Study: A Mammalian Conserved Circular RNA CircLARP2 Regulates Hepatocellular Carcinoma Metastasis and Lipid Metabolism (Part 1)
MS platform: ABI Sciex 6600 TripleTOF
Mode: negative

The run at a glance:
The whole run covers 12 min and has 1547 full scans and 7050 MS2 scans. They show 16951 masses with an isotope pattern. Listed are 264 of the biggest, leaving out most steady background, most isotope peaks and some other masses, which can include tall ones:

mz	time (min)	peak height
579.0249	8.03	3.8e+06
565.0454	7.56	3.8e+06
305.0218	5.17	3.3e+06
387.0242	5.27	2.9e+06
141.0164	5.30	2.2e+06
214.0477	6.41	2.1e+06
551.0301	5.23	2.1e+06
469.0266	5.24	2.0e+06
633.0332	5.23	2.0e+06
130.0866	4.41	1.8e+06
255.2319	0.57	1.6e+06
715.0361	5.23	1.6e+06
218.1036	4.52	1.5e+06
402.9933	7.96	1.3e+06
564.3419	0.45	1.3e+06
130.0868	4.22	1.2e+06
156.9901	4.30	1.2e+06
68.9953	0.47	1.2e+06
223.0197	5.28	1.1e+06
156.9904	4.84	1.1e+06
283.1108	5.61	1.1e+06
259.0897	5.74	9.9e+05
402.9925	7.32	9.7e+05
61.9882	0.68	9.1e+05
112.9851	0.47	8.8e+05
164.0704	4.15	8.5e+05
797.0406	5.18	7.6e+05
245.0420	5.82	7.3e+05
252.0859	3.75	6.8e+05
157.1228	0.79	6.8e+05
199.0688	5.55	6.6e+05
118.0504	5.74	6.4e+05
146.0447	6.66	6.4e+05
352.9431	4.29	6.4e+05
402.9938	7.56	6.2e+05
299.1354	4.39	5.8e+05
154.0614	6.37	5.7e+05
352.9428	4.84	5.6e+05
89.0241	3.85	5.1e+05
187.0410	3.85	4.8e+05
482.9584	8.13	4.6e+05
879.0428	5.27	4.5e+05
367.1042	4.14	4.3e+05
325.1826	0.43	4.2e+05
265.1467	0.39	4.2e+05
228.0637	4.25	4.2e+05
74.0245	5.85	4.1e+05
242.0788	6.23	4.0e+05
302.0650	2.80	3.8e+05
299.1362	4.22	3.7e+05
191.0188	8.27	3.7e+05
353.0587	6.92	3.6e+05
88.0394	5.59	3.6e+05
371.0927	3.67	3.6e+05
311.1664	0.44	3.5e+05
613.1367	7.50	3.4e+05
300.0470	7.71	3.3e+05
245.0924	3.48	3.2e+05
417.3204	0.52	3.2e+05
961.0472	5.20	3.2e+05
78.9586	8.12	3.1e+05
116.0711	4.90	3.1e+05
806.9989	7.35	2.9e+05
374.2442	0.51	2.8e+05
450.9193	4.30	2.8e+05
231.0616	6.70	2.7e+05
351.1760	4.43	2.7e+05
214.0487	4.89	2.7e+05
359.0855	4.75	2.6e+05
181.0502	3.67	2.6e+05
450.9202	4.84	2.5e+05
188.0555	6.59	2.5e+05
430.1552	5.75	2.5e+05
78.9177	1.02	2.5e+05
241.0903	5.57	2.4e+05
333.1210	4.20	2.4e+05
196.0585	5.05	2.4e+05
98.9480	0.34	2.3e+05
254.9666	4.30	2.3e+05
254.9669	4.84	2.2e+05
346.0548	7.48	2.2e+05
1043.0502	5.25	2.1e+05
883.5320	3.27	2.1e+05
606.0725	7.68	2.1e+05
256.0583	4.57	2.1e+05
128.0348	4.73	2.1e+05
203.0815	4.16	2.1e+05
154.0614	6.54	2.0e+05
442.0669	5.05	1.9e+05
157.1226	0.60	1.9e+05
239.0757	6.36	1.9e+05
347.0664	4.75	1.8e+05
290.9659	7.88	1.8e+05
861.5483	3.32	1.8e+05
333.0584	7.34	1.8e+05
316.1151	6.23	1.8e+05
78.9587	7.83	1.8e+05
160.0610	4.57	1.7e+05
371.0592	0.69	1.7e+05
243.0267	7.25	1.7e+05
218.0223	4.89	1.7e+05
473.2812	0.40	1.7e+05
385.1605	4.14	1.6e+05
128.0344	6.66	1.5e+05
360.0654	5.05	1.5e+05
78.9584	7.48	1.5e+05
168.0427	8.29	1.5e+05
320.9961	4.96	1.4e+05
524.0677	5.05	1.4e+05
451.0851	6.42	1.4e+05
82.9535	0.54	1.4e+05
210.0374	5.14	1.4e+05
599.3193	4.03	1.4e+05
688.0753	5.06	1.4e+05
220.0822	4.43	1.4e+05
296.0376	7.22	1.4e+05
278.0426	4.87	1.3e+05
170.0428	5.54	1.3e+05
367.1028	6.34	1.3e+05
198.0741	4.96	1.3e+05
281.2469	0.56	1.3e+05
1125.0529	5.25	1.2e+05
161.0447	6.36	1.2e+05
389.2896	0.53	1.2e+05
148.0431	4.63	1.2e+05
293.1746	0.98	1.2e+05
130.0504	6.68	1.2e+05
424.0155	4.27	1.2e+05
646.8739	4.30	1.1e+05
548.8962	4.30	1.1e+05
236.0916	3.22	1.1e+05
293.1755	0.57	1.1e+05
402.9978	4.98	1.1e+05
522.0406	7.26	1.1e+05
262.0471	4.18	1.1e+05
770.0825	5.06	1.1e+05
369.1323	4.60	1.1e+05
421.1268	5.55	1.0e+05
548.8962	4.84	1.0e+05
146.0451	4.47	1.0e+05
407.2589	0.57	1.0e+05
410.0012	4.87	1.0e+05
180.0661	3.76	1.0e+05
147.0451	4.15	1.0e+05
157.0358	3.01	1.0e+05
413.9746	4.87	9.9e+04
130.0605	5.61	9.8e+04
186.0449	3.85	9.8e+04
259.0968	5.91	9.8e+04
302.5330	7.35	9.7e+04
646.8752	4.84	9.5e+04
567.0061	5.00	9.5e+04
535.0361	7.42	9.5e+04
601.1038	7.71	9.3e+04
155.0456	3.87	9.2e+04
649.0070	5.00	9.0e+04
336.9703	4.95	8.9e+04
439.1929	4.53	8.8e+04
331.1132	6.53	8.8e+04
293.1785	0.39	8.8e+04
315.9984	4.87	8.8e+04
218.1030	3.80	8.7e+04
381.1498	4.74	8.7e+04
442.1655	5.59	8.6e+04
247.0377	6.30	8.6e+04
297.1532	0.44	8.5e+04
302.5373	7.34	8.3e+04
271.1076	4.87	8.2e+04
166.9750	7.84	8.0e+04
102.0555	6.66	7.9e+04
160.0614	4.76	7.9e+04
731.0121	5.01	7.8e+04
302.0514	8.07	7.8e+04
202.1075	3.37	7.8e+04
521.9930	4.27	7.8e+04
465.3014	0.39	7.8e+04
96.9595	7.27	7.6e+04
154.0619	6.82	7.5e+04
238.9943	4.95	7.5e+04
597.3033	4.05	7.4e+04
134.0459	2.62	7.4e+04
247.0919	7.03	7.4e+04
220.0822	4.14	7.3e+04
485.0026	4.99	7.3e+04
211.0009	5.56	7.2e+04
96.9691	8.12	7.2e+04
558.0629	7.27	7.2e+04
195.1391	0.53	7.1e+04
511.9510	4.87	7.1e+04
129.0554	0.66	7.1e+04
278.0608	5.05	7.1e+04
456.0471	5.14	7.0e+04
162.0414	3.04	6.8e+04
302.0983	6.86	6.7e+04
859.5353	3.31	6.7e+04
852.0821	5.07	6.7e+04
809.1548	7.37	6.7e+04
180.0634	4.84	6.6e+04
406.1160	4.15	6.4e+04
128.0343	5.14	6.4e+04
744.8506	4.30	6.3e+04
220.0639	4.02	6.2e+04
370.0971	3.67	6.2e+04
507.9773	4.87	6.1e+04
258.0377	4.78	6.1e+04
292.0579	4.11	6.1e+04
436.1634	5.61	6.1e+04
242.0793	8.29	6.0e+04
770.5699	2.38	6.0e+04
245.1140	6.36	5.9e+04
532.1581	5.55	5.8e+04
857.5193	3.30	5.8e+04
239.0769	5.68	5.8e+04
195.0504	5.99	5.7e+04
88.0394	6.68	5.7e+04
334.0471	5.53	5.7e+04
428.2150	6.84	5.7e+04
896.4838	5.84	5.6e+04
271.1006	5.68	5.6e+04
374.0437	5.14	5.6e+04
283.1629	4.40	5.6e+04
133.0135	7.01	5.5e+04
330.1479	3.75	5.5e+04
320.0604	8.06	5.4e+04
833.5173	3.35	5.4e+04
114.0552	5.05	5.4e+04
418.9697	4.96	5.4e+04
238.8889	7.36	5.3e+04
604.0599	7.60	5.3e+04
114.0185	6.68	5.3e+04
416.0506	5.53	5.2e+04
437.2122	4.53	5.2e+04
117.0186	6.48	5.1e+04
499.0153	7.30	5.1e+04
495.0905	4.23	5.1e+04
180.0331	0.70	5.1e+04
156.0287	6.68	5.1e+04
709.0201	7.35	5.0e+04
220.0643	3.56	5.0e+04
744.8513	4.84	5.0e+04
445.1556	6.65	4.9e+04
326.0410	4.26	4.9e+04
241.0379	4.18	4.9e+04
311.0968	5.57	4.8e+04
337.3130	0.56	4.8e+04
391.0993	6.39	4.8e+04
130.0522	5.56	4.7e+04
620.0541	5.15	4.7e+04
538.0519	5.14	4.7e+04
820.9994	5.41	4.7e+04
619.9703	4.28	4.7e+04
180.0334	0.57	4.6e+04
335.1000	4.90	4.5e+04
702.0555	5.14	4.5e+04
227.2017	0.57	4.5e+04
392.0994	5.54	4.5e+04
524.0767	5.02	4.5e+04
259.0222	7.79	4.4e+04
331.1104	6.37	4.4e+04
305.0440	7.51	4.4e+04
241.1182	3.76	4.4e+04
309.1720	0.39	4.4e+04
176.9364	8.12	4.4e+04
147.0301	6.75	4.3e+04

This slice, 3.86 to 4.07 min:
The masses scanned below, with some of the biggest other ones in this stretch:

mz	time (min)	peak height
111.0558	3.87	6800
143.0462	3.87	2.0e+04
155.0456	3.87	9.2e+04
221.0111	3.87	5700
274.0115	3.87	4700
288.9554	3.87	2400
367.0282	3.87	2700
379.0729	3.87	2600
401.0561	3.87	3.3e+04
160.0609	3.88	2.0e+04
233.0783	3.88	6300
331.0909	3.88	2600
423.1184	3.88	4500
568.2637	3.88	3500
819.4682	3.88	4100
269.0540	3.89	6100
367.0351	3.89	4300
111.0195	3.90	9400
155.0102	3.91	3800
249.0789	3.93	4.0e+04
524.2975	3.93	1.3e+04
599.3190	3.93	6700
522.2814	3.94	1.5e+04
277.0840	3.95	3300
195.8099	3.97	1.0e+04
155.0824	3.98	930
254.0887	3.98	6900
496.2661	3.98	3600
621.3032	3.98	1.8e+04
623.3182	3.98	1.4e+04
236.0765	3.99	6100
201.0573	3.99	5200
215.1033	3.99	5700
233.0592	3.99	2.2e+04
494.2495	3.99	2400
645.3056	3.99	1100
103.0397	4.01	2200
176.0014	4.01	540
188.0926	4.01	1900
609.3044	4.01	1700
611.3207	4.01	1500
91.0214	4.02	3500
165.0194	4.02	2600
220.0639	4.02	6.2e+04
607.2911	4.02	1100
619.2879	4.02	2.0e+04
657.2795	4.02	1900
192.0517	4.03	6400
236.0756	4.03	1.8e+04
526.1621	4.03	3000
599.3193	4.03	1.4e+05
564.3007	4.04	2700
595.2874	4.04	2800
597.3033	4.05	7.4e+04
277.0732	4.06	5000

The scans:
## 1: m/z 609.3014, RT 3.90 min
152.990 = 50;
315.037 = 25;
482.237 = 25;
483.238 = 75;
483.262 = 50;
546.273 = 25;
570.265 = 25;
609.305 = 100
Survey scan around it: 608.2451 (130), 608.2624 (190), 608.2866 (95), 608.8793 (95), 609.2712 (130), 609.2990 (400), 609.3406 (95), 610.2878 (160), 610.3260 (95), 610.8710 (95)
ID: Tentatively the lipid LPI 19:2 (C28H51O12P, [M-H]-). A better scan would help confirm this. Confidence 0.68. The spectrum may be mixed.
Peaks: 483.238: C21H40O10P- | 483.262: C25H39O9- | 609.305: C28H50O12P- (precursor)

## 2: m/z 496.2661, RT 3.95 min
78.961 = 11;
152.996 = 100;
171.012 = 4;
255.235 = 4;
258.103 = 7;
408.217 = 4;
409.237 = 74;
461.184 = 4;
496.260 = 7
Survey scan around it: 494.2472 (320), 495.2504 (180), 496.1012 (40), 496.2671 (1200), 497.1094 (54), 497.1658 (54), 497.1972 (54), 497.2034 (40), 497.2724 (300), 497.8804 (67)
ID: Likely the lipid LPS 16:0 (C22H44NO9P, [M-H]-). Confidence 0.86.
Peaks: 152.996: C3H6O5P- | 409.237: C19H38O7P-

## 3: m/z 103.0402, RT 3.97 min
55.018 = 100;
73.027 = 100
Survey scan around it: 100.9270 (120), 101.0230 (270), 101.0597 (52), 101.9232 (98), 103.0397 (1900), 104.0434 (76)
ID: C4H7O3-; most likely C4H8O3 as [M-H]-. No structure assigned. A better scan would help confirm this. Confidence 0.91.
Peaks: 55.018: C3H3O-
Structure candidates for C4H8O3 [M-H]-, most likely first: 3-Hydroxyisobutyric acid, CC(CO)C(=O)O, p=43% | but-2-ene-1,2,3-triol, CC(O)=C(O)CO, p=8% | 2-(hydroxymethyl)oxetan-2-ol, OCC1(O)CCO1, p=5% | 4-Hydroxybutyric acid, O=C(O)CCCO, p=4% | other, p=40%

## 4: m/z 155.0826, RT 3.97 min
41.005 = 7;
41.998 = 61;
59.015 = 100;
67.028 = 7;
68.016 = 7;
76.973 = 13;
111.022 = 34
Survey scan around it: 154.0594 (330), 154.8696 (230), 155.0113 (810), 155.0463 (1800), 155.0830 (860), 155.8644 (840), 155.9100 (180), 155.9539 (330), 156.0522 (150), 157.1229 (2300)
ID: Best ion formula, uncertain: C7H11N2O2-. Another ion of the same compound would help confirm this. Some main peaks are unassigned, so the spectrum may be mixed. The spectrum may be mixed.

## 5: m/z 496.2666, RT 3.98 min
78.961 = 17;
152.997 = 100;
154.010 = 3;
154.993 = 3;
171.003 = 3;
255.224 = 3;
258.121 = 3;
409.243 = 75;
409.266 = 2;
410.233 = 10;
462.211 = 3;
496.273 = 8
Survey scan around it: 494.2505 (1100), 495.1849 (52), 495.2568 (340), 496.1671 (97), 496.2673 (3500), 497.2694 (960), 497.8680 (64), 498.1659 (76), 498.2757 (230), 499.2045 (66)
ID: Likely the lipid LPS 16:0 (C22H44NO9P, [M-H]-). Confidence 0.86.
Peaks: 152.997: C3H6O5P- | 410.233: C18H37NO7P- | 496.273: C22H43NO9P- (precursor)

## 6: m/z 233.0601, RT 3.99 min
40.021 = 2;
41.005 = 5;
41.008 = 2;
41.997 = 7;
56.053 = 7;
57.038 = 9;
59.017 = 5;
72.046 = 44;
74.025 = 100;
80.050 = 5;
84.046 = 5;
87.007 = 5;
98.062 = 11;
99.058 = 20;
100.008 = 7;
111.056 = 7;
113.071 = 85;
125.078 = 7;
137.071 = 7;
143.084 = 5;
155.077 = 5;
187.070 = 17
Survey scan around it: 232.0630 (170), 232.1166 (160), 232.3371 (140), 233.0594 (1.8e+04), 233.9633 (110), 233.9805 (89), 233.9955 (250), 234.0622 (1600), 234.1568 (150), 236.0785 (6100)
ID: C8H13N2O4S-; most likely C8H14N2O4S as [M-H]-. No structure assigned. Confidence 0.92. Likely class: Carboxylic acids and derivatives.
Peaks: 41.005: C2HO- | 72.046: C3H6NO- | 74.025: C2H4NO2- | 80.050: C5H6N- | 84.046: C4H6NO- | 87.007: C3H3O3- | 98.062: C5H8NO- | 99.058: C4H7N2O- | 111.056: C5H7N2O- | 113.071: C5H9N2O- | 137.071: C7H9N2O- | 143.084: C6H11N2O2-

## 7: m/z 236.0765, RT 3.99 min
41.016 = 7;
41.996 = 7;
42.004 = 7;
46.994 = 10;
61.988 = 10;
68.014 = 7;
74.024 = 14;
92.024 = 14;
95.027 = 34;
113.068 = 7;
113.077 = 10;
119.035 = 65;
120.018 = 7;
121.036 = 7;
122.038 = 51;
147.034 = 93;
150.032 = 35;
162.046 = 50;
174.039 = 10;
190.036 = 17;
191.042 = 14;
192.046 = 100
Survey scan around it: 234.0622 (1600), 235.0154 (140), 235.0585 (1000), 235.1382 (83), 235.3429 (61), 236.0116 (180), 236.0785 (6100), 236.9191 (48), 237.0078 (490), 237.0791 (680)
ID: Ion formula C9H10N5O3-; adduct and structure open. Confidence 0.91.
Peaks: 68.014: C3H2NO- | 74.024: C2H4NO2- | 92.024: C4H2N3- | 190.036: C7H4N5O2-

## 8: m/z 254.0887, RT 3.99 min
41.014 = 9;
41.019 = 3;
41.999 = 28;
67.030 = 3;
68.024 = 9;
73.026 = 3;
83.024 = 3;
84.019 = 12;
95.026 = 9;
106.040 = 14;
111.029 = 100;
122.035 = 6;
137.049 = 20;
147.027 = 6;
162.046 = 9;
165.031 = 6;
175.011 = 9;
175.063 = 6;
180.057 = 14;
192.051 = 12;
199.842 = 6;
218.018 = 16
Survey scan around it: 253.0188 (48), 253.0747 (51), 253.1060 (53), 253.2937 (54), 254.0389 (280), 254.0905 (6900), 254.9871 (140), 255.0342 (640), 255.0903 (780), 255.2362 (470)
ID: Best ion formula, uncertain: C9H12N5O4-. A better scan would help confirm this. Some main peaks are unassigned, so the spectrum may be mixed.

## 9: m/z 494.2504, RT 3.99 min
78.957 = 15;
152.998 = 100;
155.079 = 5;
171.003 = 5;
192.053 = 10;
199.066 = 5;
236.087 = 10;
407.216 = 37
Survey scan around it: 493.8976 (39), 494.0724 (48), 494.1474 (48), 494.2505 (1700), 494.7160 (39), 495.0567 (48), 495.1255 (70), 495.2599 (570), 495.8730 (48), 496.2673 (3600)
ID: Likely the lipid LPS 16:1 (C22H42NO9P, [M-H]-). Confidence 0.89.

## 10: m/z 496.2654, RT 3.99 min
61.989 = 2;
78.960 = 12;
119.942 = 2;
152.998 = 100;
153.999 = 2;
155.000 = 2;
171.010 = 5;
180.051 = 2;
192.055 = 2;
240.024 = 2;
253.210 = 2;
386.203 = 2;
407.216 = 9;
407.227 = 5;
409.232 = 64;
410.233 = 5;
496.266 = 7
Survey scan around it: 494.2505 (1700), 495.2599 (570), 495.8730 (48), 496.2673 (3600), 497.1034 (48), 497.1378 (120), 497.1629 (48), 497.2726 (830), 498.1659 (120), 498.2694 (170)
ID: Likely the lipid LPS 16:0 (C22H44NO9P, [M-H]-). Confidence 0.85.
Peaks: 78.960: O3P- | 496.266: C22H43NO9P- (precursor)

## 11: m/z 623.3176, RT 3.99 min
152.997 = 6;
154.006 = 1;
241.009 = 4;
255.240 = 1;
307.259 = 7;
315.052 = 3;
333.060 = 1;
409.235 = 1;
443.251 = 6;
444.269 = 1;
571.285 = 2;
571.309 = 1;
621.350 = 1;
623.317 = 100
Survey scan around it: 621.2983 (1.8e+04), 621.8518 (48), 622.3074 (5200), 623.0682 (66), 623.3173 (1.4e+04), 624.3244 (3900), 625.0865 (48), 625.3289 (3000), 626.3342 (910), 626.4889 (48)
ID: Ion formula C29H52O12P-; adduct and structure open.

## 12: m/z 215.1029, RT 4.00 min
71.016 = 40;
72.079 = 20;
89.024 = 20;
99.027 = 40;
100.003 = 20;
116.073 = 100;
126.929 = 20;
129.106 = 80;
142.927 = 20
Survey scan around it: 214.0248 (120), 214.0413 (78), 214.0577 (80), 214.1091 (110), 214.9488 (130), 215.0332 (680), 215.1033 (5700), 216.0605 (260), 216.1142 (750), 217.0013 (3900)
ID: Ion formula C9H15N2O4-; adduct and structure open. A better scan would help confirm this. Some main peaks are unassigned, so the spectrum may be mixed.

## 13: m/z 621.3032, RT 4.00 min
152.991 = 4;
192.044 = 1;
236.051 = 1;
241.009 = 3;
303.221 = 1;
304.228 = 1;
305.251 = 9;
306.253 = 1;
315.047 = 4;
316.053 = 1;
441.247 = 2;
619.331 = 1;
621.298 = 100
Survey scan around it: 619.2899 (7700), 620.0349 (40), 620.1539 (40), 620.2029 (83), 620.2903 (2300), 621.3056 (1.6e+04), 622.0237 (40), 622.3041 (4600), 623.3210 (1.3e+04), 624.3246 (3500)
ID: Lipid: LPI 20:3 (C29H51O12P, [M-H]-).
Peaks: 305.251: C20H33O2- | 441.247: C23H37O8- | 621.298: C29H50O12P- (precursor)

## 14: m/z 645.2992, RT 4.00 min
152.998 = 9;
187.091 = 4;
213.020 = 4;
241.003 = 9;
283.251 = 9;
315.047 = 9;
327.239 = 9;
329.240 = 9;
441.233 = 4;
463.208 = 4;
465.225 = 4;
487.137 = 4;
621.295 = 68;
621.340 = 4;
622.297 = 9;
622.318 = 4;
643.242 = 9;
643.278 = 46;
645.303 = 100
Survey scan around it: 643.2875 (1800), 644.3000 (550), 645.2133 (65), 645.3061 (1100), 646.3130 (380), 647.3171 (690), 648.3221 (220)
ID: Best ion formula, uncertain: C29H51NaO12P-. Another ion of the same compound would help confirm this. Some main peaks are unassigned, so the spectrum may be mixed.

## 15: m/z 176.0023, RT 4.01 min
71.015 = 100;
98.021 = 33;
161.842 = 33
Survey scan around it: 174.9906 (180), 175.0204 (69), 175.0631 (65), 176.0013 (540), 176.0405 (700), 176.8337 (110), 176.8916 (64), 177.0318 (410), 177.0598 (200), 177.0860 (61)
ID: Best ion formula, uncertain: C5H6NO4S-. Confidence 0.62. Likely class: Carboxylic acids and derivatives. The spectrum may be mixed.
Peaks: 71.015: C3H3O2-
Structure candidates for C5H7NO4S [M-H]-, most likely first: 2-(oxaldehydoylamino)-3-sulfanylpropanoic acid, O=CC(=O)NC(CS)C(=O)O, p=26% | other, p=74%

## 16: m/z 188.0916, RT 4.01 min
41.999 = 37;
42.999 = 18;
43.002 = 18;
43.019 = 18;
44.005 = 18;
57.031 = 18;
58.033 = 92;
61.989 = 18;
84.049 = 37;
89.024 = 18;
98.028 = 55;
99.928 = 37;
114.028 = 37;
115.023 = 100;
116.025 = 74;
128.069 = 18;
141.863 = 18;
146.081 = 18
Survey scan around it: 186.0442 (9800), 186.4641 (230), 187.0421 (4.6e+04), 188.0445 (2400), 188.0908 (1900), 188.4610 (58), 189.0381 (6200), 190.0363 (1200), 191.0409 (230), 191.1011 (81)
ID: Small ions: 146.081 C6H12NO3-, 89.024 C3H5O3-, 43.019 C2H3O-. Commonly read as 89.024 (lactate), though other structures fit. The spectrum may be mixed.

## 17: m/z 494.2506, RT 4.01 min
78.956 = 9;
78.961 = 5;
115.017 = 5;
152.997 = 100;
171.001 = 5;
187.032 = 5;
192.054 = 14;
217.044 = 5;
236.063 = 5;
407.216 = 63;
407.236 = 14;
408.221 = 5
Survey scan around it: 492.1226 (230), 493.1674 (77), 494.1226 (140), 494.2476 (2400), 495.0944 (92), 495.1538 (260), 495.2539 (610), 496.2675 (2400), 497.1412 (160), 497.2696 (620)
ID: Likely the lipid LPS 16:1 (C22H42NO9P, [M-H]-). Confidence 0.88.
Peaks: 115.017: CH8O4P- | 152.997: C3H6O5P-

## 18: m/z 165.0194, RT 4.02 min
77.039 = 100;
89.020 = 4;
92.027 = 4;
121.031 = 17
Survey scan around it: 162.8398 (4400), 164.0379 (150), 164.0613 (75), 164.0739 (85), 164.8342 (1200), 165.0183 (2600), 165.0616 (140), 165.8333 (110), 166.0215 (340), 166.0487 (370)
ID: C8H5O4-; most likely C8H6O4 as [M-H]-. No structure assigned. Confidence 1.00.
Peaks: 77.039: C6H5-
Structure candidates for C8H6O4 [M-H]-, most likely first: Terephthalic acid, O=C(O)c1ccc(C(=O)O)cc1, p=34% | O=C(O)C=C1C=CC(C(=O)O)=C1, p=5% | other, p=61%

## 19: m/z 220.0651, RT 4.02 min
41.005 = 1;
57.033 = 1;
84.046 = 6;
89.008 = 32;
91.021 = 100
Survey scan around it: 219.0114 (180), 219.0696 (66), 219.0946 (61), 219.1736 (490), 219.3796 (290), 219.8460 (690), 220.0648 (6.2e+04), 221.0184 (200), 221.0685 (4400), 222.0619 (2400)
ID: C8H14NO4S-; most likely C8H15NO4S as [M-H]-. No structure assigned. Confidence 1.00. Likely class: Carboxylic acids and derivatives.
Peaks: 84.046: C4H6NO- | 91.021: C3H7OS-
Structure candidates for C8H15NO4S [M-H]-, most likely first: N-Acetyl-S- (3-hydroxypropyl)-cysteine, CC(=O)NC(CSCCCO)C(=O)O, p=45% | N-Acetyl-S-(2-hydroxypropyl)-cysteine, CC(=O)NC(CSCC(C)O)C(=O)O, p=19% | other, p=36%

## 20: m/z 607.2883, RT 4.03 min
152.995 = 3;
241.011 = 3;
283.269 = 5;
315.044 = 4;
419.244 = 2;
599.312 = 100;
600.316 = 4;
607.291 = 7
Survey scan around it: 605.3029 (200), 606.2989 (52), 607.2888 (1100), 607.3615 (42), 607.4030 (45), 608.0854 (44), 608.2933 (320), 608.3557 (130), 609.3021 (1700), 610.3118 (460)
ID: Best ion formula, uncertain: C26H49NaO12P-. Another ion of the same compound would help confirm this. Some main peaks are unassigned, so the spectrum may be mixed.

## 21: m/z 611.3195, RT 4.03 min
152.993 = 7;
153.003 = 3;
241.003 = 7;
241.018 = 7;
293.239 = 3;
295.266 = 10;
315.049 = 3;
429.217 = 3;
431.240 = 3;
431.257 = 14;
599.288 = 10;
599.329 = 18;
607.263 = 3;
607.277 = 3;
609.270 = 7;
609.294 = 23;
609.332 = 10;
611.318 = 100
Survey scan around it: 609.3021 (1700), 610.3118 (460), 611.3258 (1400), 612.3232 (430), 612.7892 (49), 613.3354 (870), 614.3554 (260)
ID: Best ion formula, uncertain: C28H52O12P-.

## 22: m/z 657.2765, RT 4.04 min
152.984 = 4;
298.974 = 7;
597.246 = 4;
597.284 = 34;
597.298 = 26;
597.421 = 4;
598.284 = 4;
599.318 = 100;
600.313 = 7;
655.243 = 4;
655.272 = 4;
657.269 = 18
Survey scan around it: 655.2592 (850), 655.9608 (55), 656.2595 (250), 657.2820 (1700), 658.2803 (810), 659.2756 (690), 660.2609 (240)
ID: Best ion formula, uncertain: C29H51ClO12P-. Another ion of the same compound would help confirm this. Some main peaks are unassigned, so the spectrum may be mixed.

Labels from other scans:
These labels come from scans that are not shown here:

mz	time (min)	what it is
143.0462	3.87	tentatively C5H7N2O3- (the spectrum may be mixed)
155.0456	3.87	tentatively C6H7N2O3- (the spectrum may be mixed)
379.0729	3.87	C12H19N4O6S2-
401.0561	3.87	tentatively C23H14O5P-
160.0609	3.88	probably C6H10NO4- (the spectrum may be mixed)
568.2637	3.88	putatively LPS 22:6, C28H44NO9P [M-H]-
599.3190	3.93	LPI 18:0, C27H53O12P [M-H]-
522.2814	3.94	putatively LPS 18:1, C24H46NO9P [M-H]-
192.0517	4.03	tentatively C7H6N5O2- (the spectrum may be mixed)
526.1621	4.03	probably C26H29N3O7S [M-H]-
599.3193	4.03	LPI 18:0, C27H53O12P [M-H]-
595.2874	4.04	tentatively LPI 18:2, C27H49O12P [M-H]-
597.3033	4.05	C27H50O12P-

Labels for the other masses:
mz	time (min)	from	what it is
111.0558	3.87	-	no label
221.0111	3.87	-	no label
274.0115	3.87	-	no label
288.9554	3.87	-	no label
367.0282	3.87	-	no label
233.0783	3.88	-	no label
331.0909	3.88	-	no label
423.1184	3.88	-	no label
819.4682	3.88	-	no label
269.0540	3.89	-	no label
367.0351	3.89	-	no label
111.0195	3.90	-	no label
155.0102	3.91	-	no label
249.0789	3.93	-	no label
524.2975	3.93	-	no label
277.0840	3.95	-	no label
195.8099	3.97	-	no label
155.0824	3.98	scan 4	tentatively C7H11N2O2- (the spectrum may be mixed)
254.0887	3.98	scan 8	tentatively C9H12N5O4- (the spectrum may be mixed)
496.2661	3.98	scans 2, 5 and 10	likely LPS 16:0, C22H44NO9P [M-H]-
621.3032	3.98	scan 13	LPI 20:3, C29H51O12P [M-H]-
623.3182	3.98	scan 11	probably C29H52O12P-
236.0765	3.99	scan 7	C9H10N5O3-
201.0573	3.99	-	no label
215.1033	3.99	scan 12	probably C9H15N2O4- (the spectrum may be mixed)
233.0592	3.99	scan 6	probably C8H14N2O4S [M-H]-
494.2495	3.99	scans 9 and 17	likely LPS 16:1, C22H42NO9P [M-H]-
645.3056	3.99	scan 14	tentatively C29H51NaO12P- (the spectrum may be mixed)
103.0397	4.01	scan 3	probably C4H8O3 [M-H]-
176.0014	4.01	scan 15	tentatively C5H6NO4S- (the spectrum may be mixed)
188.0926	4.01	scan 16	no label
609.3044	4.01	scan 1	tentatively LPI 19:2, C28H51O12P [M-H]- (the spectrum may be mixed)
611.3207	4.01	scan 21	tentatively C28H52O12P-
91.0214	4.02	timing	probably an in-source fragment of the molecule that gives 220.0639 (C8H15NO4S)
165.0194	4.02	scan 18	probably C8H6O4 [M-H]-
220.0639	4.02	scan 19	probably C8H15NO4S [M-H]-
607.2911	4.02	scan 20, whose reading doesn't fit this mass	no label
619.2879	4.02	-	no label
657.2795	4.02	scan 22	tentatively C29H51ClO12P- (the spectrum may be mixed)
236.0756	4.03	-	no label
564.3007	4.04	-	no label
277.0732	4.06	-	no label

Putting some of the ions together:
- At 4.02 min, 2 masses probably come from one molecule, C8H15NO4S: 220.0639 [M-H]- and 91.0214 fragment.